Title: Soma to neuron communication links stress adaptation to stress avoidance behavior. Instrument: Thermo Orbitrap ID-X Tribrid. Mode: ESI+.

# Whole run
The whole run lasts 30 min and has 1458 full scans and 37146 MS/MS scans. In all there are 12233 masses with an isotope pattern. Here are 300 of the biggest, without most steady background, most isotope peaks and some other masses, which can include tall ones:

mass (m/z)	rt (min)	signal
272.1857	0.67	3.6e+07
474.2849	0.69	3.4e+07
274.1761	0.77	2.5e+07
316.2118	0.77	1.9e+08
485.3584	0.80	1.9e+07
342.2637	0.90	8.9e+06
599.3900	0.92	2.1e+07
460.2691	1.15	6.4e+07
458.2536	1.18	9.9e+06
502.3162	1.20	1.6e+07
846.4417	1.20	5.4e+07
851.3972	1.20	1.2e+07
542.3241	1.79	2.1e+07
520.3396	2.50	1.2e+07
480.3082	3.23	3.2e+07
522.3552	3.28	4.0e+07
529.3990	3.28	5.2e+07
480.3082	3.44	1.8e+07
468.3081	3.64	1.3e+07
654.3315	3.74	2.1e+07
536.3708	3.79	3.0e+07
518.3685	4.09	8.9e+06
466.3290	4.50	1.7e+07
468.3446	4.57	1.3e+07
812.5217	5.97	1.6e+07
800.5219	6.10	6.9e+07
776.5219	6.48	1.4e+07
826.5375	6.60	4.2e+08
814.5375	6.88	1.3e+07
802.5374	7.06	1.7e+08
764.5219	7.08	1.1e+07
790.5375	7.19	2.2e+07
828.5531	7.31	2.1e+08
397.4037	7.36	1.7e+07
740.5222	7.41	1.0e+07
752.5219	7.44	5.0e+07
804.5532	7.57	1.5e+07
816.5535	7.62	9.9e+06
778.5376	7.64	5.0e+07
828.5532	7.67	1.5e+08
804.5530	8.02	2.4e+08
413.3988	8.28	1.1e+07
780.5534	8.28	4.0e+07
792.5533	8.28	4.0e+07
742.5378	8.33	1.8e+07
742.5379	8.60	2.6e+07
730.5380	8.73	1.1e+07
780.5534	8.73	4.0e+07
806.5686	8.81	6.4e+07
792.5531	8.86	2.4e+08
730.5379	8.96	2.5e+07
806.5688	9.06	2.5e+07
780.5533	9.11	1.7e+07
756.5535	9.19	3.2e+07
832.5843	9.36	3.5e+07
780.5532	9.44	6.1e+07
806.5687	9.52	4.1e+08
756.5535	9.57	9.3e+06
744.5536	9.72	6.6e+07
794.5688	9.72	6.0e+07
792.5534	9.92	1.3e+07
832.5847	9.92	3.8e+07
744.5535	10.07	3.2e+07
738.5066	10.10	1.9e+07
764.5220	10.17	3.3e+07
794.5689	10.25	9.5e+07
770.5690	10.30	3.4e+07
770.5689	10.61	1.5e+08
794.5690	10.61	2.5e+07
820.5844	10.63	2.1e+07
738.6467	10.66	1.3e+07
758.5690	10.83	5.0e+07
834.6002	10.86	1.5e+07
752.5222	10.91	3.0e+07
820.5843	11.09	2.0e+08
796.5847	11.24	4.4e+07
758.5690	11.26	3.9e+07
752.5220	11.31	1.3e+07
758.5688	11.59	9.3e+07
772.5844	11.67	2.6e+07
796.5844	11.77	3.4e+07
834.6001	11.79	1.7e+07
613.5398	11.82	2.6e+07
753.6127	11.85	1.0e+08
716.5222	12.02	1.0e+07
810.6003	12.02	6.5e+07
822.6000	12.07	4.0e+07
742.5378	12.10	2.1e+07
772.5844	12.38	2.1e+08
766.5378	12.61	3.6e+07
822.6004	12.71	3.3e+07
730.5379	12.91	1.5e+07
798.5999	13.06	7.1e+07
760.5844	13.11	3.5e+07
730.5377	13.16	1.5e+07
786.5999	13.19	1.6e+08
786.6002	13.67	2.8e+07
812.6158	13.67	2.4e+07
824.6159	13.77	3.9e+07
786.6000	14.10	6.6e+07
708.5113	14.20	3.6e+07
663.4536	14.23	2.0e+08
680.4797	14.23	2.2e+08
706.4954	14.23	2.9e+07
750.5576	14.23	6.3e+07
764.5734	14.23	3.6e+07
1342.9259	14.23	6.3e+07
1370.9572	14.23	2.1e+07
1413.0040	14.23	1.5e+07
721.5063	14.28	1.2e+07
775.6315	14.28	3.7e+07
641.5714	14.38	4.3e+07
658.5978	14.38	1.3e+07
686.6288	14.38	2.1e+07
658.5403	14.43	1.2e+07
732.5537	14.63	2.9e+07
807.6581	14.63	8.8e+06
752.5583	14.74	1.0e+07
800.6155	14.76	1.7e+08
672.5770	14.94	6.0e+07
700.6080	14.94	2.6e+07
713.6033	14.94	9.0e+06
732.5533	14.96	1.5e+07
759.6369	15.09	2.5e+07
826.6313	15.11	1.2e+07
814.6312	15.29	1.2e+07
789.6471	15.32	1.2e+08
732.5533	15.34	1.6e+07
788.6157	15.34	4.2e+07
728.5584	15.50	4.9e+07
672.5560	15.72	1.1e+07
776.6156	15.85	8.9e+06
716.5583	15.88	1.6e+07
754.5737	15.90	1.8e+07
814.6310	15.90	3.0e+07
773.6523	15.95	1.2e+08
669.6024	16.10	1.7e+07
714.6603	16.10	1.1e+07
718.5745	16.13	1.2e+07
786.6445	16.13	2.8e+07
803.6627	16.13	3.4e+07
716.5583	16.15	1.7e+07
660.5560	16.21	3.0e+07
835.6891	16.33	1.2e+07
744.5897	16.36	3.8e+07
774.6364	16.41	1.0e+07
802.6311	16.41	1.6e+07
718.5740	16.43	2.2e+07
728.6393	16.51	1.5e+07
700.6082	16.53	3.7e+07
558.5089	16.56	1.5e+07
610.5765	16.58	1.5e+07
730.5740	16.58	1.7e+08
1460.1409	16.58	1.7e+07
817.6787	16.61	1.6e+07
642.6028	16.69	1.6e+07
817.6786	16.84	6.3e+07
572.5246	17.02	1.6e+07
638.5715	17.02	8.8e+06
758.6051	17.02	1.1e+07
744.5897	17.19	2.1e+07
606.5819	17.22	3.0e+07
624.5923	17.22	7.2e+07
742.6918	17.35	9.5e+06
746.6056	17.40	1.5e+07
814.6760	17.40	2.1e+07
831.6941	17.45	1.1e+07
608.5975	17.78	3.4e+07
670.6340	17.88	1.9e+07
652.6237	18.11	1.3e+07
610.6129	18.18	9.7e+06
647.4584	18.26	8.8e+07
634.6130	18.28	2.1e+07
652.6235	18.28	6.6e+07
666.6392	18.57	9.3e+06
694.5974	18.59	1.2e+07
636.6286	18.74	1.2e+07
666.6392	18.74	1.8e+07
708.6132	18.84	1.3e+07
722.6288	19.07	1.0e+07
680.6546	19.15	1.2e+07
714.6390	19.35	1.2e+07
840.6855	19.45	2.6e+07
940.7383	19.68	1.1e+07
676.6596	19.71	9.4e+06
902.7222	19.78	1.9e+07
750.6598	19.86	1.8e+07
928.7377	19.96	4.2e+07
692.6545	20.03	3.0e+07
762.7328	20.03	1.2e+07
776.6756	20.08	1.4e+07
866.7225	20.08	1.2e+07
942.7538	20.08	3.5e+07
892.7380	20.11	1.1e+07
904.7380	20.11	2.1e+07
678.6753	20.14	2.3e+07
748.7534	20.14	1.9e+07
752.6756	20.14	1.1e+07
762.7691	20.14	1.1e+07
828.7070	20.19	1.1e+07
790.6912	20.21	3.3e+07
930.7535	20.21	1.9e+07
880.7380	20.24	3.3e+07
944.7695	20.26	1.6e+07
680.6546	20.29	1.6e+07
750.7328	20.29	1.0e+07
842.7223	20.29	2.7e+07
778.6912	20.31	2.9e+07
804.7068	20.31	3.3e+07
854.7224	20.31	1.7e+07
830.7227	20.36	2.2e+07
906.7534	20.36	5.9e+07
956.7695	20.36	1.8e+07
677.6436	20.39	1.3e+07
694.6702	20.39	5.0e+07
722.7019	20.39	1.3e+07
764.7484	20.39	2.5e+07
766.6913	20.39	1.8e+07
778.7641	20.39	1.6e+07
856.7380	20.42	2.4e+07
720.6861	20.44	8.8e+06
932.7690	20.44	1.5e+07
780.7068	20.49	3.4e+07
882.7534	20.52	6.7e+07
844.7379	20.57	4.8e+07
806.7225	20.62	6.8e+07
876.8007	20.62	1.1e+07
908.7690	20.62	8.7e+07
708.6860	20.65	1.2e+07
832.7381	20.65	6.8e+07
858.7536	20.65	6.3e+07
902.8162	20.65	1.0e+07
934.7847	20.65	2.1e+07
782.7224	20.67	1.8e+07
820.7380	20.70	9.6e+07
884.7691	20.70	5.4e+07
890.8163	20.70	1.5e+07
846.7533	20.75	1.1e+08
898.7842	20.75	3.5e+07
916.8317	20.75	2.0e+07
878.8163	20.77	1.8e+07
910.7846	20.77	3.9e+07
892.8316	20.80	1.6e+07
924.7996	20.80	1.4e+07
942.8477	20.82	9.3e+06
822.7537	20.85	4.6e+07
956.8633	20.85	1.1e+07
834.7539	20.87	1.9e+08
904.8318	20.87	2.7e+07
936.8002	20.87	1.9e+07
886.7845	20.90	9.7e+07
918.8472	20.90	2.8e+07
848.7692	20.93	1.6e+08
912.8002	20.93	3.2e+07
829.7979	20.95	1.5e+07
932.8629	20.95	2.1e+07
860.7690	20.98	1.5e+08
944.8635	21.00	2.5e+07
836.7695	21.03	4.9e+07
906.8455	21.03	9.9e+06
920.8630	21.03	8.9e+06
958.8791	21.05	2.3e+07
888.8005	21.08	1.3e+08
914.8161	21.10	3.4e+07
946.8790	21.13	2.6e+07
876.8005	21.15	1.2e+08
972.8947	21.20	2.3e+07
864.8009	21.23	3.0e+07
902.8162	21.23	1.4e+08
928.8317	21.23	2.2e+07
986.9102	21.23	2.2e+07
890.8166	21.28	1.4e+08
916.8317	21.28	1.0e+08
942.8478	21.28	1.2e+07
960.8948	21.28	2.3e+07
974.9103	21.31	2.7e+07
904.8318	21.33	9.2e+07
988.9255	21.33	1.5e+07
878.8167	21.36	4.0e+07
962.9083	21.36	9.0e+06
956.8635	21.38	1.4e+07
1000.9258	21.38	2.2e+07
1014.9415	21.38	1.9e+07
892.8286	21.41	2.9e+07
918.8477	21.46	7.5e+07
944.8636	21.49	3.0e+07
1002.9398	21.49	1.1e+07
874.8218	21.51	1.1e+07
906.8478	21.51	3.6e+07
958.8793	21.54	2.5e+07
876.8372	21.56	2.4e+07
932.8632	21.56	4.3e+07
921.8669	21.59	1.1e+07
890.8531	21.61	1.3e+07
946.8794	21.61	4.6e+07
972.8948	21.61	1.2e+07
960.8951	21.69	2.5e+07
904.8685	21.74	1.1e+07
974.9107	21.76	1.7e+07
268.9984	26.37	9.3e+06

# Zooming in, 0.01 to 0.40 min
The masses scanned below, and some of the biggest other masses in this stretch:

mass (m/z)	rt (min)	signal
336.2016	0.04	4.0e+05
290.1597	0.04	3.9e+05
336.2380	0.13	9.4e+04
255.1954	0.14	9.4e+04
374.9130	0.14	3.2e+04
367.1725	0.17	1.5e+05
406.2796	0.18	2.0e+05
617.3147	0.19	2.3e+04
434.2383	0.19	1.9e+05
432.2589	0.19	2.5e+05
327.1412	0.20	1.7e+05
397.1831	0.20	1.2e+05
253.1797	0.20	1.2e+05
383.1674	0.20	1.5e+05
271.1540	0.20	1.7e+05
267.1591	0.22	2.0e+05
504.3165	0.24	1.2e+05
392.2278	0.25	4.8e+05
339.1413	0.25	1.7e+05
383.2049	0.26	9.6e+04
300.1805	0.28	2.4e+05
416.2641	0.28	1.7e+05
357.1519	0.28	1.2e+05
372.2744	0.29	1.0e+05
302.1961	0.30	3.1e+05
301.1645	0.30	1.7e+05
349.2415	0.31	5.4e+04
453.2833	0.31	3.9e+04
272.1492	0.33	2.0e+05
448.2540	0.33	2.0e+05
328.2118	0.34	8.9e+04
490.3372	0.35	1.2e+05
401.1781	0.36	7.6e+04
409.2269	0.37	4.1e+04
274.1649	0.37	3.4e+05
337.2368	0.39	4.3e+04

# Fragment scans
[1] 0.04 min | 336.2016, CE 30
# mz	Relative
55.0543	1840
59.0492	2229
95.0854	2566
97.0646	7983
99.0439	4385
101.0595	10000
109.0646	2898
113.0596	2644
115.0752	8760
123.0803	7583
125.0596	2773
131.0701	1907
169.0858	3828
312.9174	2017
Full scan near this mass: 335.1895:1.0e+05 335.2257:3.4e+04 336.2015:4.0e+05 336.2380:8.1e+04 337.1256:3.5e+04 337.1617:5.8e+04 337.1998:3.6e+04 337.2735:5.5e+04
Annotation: Composition C15H30NO7+; not identified further. Estimated probability 0.98.
Peak assignments:
m/z 169.0858 C9H13O3+
m/z 131.0701 C6H11O3+
m/z 125.0596 C7H9O2+
m/z 123.0803 C8H11O+
m/z 115.0752 C6H11O2+
m/z 113.0596 C6H9O2+
m/z 109.0646 C7H9O+
m/z 101.0595 C5H9O2+
m/z 99.0439 C5H7O2+
m/z 97.0646 C6H9O+
m/z 95.0854 C7H11+
m/z 59.0492 C3H7O+
m/z 55.0543 C4H7+

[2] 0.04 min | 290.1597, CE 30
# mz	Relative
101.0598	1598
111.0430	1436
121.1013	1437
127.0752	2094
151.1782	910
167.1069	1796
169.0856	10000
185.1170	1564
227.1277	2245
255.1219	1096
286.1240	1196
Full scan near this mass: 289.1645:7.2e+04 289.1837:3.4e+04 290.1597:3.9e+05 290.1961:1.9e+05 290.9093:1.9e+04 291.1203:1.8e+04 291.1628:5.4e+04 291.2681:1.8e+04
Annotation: Ion C13H24NO6+, likely [M+NH4]+ of C13H20O6; structure open. Estimated probability 0.83.
Peak assignments:
m/z 255.1219 C13H19O5+
m/z 227.1277 C12H19O4+
m/z 185.1170 C10H17O3+
m/z 169.0856 C9H13O3+
m/z 167.1069 C10H15O2+
m/z 127.0752 C7H11O2+
m/z 121.1013 C9H13+
m/z 111.0430 C6H7O2+
m/z 101.0598 C5H9O2+

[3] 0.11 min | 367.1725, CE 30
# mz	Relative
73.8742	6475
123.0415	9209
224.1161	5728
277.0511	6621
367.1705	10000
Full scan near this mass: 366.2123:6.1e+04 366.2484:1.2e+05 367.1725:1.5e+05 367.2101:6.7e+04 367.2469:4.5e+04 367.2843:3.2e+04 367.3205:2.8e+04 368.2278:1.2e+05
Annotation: Composition C17H28NaO7+; not identified further. This ion alone may not settle the call. Estimated probability 0.95.
Peak assignments:
m/z 367.1705 C17H28NaO7+ (precursor)
m/z 123.0415 C5H8NaO2+

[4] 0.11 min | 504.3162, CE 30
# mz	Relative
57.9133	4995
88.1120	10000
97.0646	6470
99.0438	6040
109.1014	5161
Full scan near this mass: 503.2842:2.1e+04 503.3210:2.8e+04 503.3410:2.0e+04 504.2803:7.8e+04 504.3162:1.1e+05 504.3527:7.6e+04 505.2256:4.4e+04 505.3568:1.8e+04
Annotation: Best ion formula, uncertain: C25H46NO9+. Estimated probability 0.56. The spectrum may be mixed.
Candidates for C25H45NO9 [M+H]+, with the chance of each:
Pederin, C=C1CC(OC)(C(O)C(=O)NC(OC)C2CC(O)C(C)(C)C(CC(COC)OC)O2)OC(C)C1C, p=30%
none of these, p=70%
Peak assignments:
m/z 109.1014 C8H13+
m/z 99.0438 C5H7O2+
m/z 97.0646 C6H9O+
m/z 88.1120 C5H14N+

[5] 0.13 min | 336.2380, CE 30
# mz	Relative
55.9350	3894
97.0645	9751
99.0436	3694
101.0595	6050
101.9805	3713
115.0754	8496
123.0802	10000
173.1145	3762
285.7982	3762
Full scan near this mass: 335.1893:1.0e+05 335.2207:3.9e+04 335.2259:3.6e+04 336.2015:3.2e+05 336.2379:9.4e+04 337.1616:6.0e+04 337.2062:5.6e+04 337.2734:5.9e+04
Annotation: Best ion formula, uncertain: C16H34NO6+. Estimated probability 0.84. The spectrum may be mixed.
Peak assignments:
m/z 123.0802 C8H11O+
m/z 115.0754 C6H11O2+
m/z 101.0595 C5H9O2+
m/z 99.0436 C5H7O2+
m/z 97.0645 C6H9O+

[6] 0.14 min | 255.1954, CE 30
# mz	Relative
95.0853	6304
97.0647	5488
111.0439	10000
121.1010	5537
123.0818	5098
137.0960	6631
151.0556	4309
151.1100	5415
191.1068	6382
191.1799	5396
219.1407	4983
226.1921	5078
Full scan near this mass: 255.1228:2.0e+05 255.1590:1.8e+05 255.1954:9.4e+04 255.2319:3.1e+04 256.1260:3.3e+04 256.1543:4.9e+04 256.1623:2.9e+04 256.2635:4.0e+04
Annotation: Best ion formula, uncertain: C15H27O3+. Estimated probability 0.88. The spectrum may be mixed.
Peak assignments:
m/z 191.1799 C14H23+
m/z 137.0960 C9H13O+
m/z 121.1010 C9H13+
m/z 111.0439 C6H7O2+
m/z 97.0647 C6H9O+
m/z 95.0853 C7H11+

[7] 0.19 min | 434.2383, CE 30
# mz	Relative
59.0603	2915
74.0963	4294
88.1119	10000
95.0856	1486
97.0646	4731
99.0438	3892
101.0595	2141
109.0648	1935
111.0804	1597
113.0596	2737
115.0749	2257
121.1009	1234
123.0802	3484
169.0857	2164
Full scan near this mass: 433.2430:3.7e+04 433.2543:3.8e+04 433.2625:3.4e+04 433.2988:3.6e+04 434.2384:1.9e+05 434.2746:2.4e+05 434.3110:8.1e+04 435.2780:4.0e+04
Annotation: Best ion formula, uncertain: C20H36NO9+. Estimated probability 0.53. The spectrum may be mixed.
Peak assignments:
m/z 169.0857 C9H13O3+
m/z 123.0802 C8H11O+
m/z 121.1009 C9H13+
m/z 115.0749 C6H11O2+
m/z 113.0596 C6H9O2+
m/z 111.0804 C7H11O+
m/z 109.0648 C7H9O+
m/z 101.0595 C5H9O2+
m/z 99.0438 C5H7O2+
m/z 97.0646 C6H9O+
m/z 95.0856 C7H11+
m/z 88.1119 C5H14N+
m/z 74.0963 C4H12N+

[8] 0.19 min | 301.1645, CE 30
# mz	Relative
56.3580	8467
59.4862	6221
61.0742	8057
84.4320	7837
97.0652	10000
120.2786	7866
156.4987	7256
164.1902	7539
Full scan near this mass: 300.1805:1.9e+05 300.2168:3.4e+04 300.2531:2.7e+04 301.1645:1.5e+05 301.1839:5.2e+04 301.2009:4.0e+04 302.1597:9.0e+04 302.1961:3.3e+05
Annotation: Best ion formula, uncertain: C15H25O6+. A better scan would help confirm this. Some main peaks are unassigned, so the spectrum may be mixed.

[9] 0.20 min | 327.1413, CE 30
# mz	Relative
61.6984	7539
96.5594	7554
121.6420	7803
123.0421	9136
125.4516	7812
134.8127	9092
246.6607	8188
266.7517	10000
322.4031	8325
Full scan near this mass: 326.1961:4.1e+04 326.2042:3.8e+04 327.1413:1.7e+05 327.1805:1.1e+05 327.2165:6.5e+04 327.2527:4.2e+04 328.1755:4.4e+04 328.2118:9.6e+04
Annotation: Best ion formula, uncertain: C14H24NaO7+. This ion alone may not settle the call. Some main peaks are unassigned, so the spectrum may be mixed. The spectrum may be mixed.

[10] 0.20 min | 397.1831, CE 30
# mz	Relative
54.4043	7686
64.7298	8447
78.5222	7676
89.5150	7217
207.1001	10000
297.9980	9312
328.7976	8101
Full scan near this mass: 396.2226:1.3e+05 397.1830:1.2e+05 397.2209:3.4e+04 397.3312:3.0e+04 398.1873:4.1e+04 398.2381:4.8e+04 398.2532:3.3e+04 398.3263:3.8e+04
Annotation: Best ion formula, uncertain: C18H30NaO8+. This ion alone may not settle the call. Some main peaks are unassigned, so the spectrum may be mixed.

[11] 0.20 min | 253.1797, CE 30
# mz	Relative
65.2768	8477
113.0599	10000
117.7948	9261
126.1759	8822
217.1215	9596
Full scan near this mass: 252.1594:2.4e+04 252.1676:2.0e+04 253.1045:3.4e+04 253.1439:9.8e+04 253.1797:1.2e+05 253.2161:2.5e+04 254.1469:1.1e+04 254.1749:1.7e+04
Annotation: Composition C15H25O3+; not identified further. A better scan would help confirm this. Some main peaks are unassigned, so the spectrum may be mixed. The spectrum may be mixed.

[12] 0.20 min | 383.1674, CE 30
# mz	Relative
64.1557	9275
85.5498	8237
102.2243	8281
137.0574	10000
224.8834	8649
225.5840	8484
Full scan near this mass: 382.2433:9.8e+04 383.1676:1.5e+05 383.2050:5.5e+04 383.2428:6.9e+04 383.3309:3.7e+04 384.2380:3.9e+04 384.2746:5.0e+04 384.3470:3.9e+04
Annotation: Best ion formula, uncertain: C17H28NaO8+. This ion alone may not settle the call. Some main peaks are unassigned, so the spectrum may be mixed. The spectrum may be mixed.

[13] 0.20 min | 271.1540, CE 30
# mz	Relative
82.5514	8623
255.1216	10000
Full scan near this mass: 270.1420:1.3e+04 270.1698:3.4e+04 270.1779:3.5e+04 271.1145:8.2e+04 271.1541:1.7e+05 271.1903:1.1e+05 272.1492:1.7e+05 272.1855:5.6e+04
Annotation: Best ion formula, uncertain: C14H23O5+. A better scan would help confirm this. Estimated probability 0.89. The spectrum may be mixed.
Peak assignments:
m/z 255.1216 C13H19O5+

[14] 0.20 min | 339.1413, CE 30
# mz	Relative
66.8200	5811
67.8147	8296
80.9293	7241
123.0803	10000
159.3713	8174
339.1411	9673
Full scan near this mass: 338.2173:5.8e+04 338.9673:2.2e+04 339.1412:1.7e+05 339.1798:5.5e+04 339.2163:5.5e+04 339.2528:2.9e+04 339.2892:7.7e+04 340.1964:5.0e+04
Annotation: Best ion formula, uncertain: C15H24NaO7+. A better scan would help confirm this. Some main peaks are unassigned, so the spectrum may be mixed. The spectrum may be mixed.

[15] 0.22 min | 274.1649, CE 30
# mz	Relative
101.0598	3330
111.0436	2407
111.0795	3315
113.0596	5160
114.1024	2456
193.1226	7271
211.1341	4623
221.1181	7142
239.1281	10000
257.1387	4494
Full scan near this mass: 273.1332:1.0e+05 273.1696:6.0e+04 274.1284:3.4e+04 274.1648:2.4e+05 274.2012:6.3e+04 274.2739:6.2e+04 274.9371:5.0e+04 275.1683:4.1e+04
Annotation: Ion C13H24NO5+, likely [M+NH4]+ of C13H20O5; structure open. Estimated probability 0.96.
Candidates for C13H20O5 [M+NH4]+, with the chance of each:
CC1CC(C)(C2OC(=O)C(C)C(O)C2C)OC1=O, p=20%
CC(=O)C1(C)CC2(O)CC(C)(C(C)=O)OC2(C)O1, p=8%
none of these, p=72%
Peak assignments:
m/z 257.1387 C13H21O5+
m/z 239.1281 C13H19O4+
m/z 193.1226 C12H17O2+
m/z 113.0596 C6H9O2+
m/z 111.0795 C7H11O+
m/z 111.0436 C6H7O2+
m/z 101.0598 C5H9O2+

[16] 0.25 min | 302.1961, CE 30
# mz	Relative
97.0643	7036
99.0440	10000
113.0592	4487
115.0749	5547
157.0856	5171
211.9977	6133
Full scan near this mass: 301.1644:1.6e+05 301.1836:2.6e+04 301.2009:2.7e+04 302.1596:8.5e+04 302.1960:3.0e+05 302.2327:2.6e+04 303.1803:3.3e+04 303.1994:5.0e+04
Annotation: Composition C15H28NO5+; not identified further. Estimated probability 0.98.
Peak assignments:
m/z 157.0856 C8H13O3+
m/z 115.0749 C6H11O2+
m/z 113.0592 C6H9O2+
m/z 99.0440 C5H7O2+
m/z 97.0643 C6H9O+

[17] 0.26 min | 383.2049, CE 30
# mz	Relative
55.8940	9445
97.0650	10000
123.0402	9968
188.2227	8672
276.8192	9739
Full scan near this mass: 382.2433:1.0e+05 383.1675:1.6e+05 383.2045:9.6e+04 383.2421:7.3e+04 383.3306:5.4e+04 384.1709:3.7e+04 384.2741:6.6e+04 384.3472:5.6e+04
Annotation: Best ion formula, uncertain: C18H32NaO7+. This ion alone may not settle the call. The spectrum may be mixed.

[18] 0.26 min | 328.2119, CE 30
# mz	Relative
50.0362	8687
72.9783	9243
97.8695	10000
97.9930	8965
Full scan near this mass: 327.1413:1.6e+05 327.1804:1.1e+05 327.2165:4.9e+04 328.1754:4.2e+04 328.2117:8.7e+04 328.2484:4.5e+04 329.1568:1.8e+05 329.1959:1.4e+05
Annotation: Best ion formula, uncertain: C17H30NO5+. This ion alone may not settle the call. Some main peaks are unassigned, so the spectrum may be mixed. The spectrum may be mixed.

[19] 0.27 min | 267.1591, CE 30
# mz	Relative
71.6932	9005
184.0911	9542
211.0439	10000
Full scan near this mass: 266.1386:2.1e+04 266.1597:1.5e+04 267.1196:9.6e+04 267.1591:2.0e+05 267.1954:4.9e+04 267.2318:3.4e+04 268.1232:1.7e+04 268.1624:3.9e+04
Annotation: Composition C15H23O4+; not identified further. A better scan would help confirm this. Some main peaks are unassigned, so the spectrum may be mixed.

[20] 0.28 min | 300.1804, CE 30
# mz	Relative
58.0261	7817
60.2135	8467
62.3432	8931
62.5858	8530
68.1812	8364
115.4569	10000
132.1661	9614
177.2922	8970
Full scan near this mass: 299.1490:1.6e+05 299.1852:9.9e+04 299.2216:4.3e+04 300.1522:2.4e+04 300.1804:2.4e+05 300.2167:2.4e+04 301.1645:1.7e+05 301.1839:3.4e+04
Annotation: Best ion formula, uncertain: C15H26NO5+. A better scan would help confirm this. Some main peaks are unassigned, so the spectrum may be mixed.

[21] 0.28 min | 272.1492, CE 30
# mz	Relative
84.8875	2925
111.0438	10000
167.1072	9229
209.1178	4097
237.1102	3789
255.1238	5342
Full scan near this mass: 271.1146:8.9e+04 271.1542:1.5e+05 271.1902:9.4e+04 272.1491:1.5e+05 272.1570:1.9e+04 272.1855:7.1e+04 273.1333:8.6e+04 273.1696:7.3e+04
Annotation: Ion C13H22NO5+, likely [M+NH4]+ of C13H18O5; structure open. A better scan would help confirm this. Estimated probability 0.86.
Peak assignments:
m/z 209.1178 C12H17O3+
m/z 167.1072 C10H15O2+
m/z 111.0438 C6H7O2+

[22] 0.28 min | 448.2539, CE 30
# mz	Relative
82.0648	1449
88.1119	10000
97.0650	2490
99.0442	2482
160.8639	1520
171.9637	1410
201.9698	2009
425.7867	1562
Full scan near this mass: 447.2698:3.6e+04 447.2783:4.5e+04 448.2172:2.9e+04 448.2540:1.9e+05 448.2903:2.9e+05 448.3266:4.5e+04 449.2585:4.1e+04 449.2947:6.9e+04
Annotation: By mass alone: 99.0442 C5H7O2+, 97.0650 C6H9O+, 88.1119 C5H14N+, 82.0648 C5H8N+. No formula scored well. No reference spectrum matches. The spectrum may be mixed.

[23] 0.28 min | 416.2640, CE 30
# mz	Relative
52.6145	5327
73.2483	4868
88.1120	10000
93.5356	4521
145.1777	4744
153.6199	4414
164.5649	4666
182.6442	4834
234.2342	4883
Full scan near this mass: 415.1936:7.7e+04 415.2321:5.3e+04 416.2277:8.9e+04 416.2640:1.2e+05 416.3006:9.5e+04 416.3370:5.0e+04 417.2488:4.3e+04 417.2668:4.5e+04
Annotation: Best ion formula, uncertain: C21H38NO7+. A better scan would help confirm this. Some main peaks are unassigned, so the spectrum may be mixed. The spectrum may be mixed.

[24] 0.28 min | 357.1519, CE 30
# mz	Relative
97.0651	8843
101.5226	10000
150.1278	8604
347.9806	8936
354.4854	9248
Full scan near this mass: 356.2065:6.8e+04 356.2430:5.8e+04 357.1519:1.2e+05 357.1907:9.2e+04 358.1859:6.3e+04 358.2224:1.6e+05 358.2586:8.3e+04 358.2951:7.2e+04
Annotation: Best ion formula, uncertain: C15H26NaO8+. This ion alone may not settle the call. Some main peaks are unassigned, so the spectrum may be mixed. The spectrum may be mixed.

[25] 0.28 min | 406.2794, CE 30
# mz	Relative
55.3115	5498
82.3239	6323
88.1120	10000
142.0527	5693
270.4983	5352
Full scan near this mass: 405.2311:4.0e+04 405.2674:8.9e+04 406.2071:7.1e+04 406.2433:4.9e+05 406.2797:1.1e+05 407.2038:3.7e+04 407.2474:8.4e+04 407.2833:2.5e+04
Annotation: Best ion formula, uncertain: C20H40NO7+. A better scan would help confirm this. Some main peaks are unassigned, so the spectrum may be mixed. The spectrum may be mixed.

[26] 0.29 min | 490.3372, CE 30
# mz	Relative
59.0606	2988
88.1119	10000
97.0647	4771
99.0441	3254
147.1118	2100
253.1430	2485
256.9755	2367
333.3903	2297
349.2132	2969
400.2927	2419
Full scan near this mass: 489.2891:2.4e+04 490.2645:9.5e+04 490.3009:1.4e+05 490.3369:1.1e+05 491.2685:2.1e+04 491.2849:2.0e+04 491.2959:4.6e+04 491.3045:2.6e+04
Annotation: By mass alone: 99.0441 C5H7O2+, 97.0647 C6H9O+, 88.1119 C5H14N+, 59.0606 C2H7N2+. No formula scored well. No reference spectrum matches. The spectrum may be mixed.

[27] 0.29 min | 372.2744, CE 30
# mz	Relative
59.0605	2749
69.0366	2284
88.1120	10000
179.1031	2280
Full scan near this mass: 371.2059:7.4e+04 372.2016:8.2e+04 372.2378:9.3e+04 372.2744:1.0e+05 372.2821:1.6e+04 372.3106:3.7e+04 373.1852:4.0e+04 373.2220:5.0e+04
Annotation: Best ion formula, uncertain: C20H38NO5+. Estimated probability 0.54. The spectrum may be mixed.
Peak assignments:
m/z 88.1120 C5H14N+

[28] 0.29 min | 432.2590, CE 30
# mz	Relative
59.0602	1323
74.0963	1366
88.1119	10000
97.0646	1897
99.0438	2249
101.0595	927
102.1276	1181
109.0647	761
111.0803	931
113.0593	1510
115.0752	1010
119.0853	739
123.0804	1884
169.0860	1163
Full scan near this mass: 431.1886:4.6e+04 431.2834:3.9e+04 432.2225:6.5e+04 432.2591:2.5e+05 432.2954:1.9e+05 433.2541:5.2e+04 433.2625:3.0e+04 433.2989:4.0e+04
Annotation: Best ion formula, uncertain: C21H38NO8+. The call may need more than this one scan. Estimated probability 0.59. The spectrum may be mixed.
Peak assignments:
m/z 169.0860 C9H13O3+
m/z 123.0804 C8H11O+
m/z 119.0853 C9H11+
m/z 115.0752 C6H11O2+
m/z 113.0593 C6H9O2+
m/z 111.0803 C7H11O+
m/z 109.0647 C7H9O+
m/z 101.0595 C5H9O2+
m/z 99.0438 C5H7O2+
m/z 97.0646 C6H9O+

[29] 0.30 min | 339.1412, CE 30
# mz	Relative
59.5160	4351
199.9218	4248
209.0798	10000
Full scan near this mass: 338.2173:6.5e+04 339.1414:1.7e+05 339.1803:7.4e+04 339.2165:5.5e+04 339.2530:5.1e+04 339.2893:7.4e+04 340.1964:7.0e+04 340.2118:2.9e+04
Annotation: Ion C15H24NaO7+, likely [M+Na]+ of C15H24O7; structure open. This ion alone may not settle the call. Estimated probability 0.84. The spectrum may be mixed.
Peak assignments:
m/z 209.0798 C11H13O4+

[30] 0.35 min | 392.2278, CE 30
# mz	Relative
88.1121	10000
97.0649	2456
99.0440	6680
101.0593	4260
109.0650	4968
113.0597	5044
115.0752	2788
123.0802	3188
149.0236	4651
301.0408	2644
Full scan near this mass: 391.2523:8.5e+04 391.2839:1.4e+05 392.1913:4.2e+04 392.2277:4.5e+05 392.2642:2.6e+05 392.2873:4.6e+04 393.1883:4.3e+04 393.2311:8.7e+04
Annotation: Best ion formula, uncertain: C18H34NO8+. Estimated probability 0.69.
Peak assignments:
m/z 149.0236 C8H5O3+
m/z 123.0802 C8H11O+
m/z 115.0752 C6H11O2+
m/z 113.0597 C6H9O2+
m/z 109.0650 C7H9O+
m/z 101.0593 C5H9O2+
m/z 99.0440 C5H7O2+
m/z 97.0649 C6H9O+

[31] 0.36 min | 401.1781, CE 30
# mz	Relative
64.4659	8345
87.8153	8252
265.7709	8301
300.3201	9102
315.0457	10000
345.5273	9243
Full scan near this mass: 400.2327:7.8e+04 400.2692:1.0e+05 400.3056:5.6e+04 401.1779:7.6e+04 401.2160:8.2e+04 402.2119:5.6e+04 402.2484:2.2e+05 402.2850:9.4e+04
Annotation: Best ion formula, uncertain: C17H30NaO9+. This ion alone may not settle the call. Some main peaks are unassigned, so the spectrum may be mixed. The spectrum may be mixed.

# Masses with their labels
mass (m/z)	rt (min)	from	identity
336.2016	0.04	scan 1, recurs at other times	C15H30NO7+ (perhaps background, or a peak's tail)
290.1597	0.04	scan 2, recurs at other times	probably C13H20O6 [M+NH4]+ (perhaps background, or a peak's tail)
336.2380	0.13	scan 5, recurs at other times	tentatively C16H34NO6+ (the spectrum may be mixed) (perhaps background, or a peak's tail)
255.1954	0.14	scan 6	tentatively C15H27O3+ (the spectrum may be mixed)
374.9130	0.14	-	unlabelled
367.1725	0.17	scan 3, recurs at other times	probably C17H28NaO7+ (perhaps background, or a peak's tail)
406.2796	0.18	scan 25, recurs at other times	tentatively C20H40NO7+ (the spectrum may be mixed) (perhaps background, or a peak's tail)
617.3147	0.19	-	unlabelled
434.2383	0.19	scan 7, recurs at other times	tentatively C20H36NO9+ (the spectrum may be mixed) (perhaps background, or a peak's tail)
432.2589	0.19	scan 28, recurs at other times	tentatively C21H38NO8+ (the spectrum may be mixed) (perhaps background, or a peak's tail)
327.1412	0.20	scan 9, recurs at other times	tentatively C14H24NaO7+ (the spectrum may be mixed) (perhaps background, or a peak's tail)
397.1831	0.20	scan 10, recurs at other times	tentatively C18H30NaO8+ (the spectrum may be mixed) (perhaps background, or a peak's tail)
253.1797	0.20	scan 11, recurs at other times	probably C15H25O3+ (the spectrum may be mixed) (perhaps background, or a peak's tail)
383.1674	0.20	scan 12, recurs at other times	tentatively C17H28NaO8+ (the spectrum may be mixed) (perhaps background, or a peak's tail)
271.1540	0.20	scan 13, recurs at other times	tentatively C14H23O5+ (the spectrum may be mixed) (perhaps background, or a peak's tail)
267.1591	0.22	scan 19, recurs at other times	probably C15H23O4+ (the spectrum may be mixed) (perhaps background, or a peak's tail)
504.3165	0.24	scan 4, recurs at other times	tentatively C25H46NO9+ (the spectrum may be mixed) (perhaps background, or a peak's tail)
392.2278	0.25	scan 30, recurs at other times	tentatively C18H34NO8+ (perhaps background, or a peak's tail)
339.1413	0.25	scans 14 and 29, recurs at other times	probably C15H24O7 [M+Na]+ (the spectrum may be mixed) (perhaps background, or a peak's tail)
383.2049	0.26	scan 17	tentatively C18H32NaO7+ (the spectrum may be mixed)
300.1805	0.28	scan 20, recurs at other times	tentatively C15H26NO5+ (the spectrum may be mixed) (perhaps background, or a peak's tail)
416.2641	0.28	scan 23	tentatively C21H38NO7+ (the spectrum may be mixed)
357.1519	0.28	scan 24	tentatively C15H26NaO8+ (the spectrum may be mixed)
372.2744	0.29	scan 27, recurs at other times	tentatively C20H38NO5+ (the spectrum may be mixed) (perhaps background, or a peak's tail)
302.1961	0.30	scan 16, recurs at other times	C15H28NO5+ (perhaps background, or a peak's tail)
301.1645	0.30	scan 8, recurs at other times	tentatively C15H25O6+ (the spectrum may be mixed) (perhaps background, or a peak's tail)
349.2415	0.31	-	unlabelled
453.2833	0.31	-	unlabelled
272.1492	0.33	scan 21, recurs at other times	probably C13H18O5 [M+NH4]+ (perhaps background, or a peak's tail)
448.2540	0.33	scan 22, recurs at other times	unlabelled (perhaps background, or a peak's tail)
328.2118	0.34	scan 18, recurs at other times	tentatively C17H30NO5+ (the spectrum may be mixed) (perhaps background, or a peak's tail)
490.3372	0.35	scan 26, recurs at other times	unlabelled (perhaps background, or a peak's tail)
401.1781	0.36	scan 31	tentatively C17H30NaO9+ (the spectrum may be mixed)
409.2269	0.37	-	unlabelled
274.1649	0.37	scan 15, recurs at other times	probably C13H20O5 [M+NH4]+ (perhaps background, or a peak's tail)
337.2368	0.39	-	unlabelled